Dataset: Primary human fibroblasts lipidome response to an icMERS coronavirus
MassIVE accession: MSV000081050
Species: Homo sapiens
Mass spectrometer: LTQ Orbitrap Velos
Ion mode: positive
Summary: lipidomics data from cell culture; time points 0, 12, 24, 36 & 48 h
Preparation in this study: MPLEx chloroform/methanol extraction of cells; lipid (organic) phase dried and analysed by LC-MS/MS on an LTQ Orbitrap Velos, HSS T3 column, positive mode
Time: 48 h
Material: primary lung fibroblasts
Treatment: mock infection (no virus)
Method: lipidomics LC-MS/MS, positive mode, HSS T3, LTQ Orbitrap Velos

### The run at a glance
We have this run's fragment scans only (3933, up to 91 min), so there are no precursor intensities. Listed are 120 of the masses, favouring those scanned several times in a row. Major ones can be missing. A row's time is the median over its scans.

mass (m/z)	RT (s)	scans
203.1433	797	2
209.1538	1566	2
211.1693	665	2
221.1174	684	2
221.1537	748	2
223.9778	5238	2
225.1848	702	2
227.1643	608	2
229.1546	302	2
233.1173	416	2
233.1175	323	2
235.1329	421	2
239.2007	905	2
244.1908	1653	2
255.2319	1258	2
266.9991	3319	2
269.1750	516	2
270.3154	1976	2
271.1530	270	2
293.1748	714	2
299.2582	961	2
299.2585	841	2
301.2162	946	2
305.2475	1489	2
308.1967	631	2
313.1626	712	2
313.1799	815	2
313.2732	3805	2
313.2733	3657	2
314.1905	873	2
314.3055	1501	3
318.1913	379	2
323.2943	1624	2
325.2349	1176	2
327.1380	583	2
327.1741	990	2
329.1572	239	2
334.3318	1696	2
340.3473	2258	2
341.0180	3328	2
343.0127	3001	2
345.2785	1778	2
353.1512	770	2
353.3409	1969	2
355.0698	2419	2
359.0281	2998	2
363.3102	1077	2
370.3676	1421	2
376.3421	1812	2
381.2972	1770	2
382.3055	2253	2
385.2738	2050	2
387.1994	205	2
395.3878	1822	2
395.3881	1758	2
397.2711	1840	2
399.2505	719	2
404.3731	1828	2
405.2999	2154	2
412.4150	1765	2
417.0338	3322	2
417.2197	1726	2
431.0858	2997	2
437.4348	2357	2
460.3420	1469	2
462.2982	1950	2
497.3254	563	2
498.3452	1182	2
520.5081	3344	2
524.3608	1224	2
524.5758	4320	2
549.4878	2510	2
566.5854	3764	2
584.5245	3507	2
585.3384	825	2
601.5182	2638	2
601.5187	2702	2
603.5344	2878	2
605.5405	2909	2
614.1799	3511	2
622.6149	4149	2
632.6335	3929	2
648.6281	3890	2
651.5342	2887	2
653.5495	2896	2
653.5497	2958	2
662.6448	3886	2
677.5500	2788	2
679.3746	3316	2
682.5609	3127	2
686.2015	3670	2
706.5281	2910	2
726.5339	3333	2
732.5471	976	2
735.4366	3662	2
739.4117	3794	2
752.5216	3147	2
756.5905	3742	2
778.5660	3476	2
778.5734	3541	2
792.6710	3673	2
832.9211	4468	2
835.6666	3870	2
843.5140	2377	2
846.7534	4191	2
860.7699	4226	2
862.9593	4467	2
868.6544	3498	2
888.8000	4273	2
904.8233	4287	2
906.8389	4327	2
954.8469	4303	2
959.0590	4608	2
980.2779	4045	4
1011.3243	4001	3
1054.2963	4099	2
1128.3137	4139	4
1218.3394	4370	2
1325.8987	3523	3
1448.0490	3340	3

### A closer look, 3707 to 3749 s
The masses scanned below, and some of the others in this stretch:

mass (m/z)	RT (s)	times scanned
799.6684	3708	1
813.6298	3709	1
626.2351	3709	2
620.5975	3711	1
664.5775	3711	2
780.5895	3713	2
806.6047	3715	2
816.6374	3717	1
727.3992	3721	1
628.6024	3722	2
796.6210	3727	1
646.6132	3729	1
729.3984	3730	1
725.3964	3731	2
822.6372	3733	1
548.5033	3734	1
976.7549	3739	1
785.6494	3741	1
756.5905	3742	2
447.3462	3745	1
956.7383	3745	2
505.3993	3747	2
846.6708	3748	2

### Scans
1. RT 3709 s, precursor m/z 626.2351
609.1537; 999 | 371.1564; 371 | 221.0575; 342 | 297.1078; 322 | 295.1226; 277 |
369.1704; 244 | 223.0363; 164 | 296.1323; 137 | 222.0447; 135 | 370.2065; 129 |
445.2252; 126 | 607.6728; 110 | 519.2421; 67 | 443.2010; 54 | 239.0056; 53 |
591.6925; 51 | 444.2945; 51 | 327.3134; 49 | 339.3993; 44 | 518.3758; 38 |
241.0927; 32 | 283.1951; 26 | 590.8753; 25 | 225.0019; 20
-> Likely siloxane background ion. This scan alone may not settle the call.

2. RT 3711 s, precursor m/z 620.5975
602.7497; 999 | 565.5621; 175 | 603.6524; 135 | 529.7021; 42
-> Likely inorganic or metal-containing ion.

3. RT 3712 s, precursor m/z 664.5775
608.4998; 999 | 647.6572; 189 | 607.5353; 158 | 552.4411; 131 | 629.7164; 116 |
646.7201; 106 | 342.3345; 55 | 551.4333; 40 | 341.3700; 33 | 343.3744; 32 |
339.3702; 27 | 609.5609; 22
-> Best ion formula, uncertain: C41H76NO5+. What was isolated is the M+2 isotope of that ion.

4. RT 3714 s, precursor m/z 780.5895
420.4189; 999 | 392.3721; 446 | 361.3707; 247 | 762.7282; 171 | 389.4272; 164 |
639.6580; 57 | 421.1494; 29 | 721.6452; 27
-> A weak lead: PE 40:3, C45H84NO8P, [M+H-H2O]+.
Assigned peaks: m/z 420.4189 C28H54NO+

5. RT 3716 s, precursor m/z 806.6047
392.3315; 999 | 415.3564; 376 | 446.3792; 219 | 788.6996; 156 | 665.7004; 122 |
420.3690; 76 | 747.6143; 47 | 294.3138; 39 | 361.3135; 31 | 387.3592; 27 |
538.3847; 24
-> Composition C47H85NO7P+; not identified further. Likely class: Glycerophospholipids. This scan alone may not settle the call.
Assigned peaks: m/z 392.3315 C28H42N+ | m/z 415.3564 C28H47O2+

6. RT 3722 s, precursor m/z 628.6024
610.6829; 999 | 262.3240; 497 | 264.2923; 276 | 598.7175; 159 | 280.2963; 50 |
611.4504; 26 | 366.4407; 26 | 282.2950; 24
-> Composition C42H78NO2+; not identified further. This scan alone may not settle the call. Much of the strong signal is not assigned to this ion.

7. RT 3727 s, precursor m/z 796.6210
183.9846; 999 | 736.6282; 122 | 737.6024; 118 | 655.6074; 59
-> Best ion formula, uncertain: C46H87NO7P+. This scan alone may not settle the call. Much of the strong signal is not assigned to this ion.

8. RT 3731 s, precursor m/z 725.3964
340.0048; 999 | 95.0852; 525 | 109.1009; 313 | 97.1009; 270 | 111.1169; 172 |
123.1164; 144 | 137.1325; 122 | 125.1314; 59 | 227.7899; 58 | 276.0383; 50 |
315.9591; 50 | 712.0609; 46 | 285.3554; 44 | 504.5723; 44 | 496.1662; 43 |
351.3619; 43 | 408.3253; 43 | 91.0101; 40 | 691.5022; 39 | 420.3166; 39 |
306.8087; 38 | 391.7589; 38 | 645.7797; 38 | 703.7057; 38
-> Fragments with one fitting formula: 137.1325 C10H17+, 123.1164 C9H15+, 111.1169 C8H15+, 109.1009 C8H13+, 97.1009 C7H13+, 95.0852 C7H11+.

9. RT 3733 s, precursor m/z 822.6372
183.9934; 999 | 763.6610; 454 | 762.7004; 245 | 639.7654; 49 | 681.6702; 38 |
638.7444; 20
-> Best ion formula, uncertain: C48H89NO7P+.

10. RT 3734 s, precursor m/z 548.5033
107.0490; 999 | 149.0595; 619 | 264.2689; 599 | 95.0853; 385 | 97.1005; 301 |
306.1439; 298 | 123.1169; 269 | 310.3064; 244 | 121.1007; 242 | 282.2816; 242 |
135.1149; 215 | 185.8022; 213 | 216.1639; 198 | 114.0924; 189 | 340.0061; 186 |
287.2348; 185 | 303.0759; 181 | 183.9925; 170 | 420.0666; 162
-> Best ion formula, uncertain: C35H66NO3+.
Possible structures for C35H62O3 [M+NH4]+ (probability): 0.09 Epoxymurin-A, CCCCCCCCCCCCC=CCCC1OC1CCCCCCCCCCCCC1=CC(C)OC1=O | 0.91 other
Assigned peaks: m/z 95.0853 C7H11+ | m/z 97.1005 C7H13+ | m/z 107.0490 C7H7O+ | m/z 121.1007 C9H13+ | m/z 123.1169 C9H15+ | m/z 149.0595 C9H9O2+ | m/z 264.2689 C18H34N+

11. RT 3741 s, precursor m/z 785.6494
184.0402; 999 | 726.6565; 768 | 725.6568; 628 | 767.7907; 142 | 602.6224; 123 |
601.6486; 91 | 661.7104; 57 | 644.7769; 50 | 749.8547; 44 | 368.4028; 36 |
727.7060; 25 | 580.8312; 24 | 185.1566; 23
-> Best ion formula, uncertain: C45H90N2O6P+. This scan alone may not settle the call.

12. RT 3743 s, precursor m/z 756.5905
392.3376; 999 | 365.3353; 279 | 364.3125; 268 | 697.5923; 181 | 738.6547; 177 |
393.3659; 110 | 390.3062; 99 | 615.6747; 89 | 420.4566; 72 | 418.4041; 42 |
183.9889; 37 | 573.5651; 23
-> Composition C43H83NO7P+; not identified further. This scan alone may not settle the call.

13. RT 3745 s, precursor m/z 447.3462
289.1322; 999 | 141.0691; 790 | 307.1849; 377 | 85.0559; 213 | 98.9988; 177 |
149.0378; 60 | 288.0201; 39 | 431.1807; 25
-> Best ion formula, uncertain: C28H47O4+. This scan alone may not settle the call. Much of the strong signal is not assigned to this ion.

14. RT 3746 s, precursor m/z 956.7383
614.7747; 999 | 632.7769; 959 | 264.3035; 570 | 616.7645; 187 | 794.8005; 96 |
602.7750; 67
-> Composition C54H102NO12+; not identified further. This scan alone may not settle the call. Much of the strong signal is not assigned to this ion.

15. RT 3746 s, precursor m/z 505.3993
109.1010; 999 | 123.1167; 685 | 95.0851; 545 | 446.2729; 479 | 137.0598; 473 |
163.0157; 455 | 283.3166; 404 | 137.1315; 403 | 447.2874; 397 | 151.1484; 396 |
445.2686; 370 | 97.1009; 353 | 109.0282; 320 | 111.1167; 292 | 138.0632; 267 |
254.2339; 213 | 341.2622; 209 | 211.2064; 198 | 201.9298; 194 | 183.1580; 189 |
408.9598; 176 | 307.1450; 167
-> Best ion formula, uncertain: C30H53N2O4+. This scan alone may not settle the call.
Assigned peaks: m/z 95.0851 C7H11+ | m/z 97.1009 C7H13+ | m/z 109.0282 C6H5O2+ | m/z 109.1010 C8H13+ | m/z 111.1167 C8H15+ | m/z 123.1167 C9H15+ | m/z 137.0598 C8H9O2+ | m/z 137.1315 C10H17+ | m/z 151.1484 C11H19+ | m/z 211.2064 C14H27O+

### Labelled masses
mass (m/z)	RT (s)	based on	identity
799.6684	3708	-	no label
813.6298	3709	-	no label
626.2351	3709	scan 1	probably a siloxane background ion
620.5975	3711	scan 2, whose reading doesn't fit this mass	no label
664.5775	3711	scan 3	perhaps an isotope peak of C41H76NO5+
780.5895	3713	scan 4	tentatively PE 40:3, C45H84NO8P [M+H-H2O]+
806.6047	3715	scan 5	probably C47H85NO7P+
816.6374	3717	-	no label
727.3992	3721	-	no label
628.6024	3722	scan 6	probably C42H78NO2+ (the spectrum may be mixed)
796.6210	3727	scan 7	tentatively C46H87NO7P+ (the spectrum may be mixed)
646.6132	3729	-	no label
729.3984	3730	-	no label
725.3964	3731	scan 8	no label
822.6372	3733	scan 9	tentatively C48H89NO7P+
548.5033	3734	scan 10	tentatively C35H66NO3+
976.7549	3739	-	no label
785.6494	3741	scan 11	tentatively C45H90N2O6P+
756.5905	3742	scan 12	probably C43H83NO7P+
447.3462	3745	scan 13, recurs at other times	tentatively C28H47O4+ (the spectrum may be mixed) (perhaps background, or a peak's tail)
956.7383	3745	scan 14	probably C54H102NO12+ (the spectrum may be mixed)
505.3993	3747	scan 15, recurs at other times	tentatively C30H53N2O4+ (perhaps background, or a peak's tail)
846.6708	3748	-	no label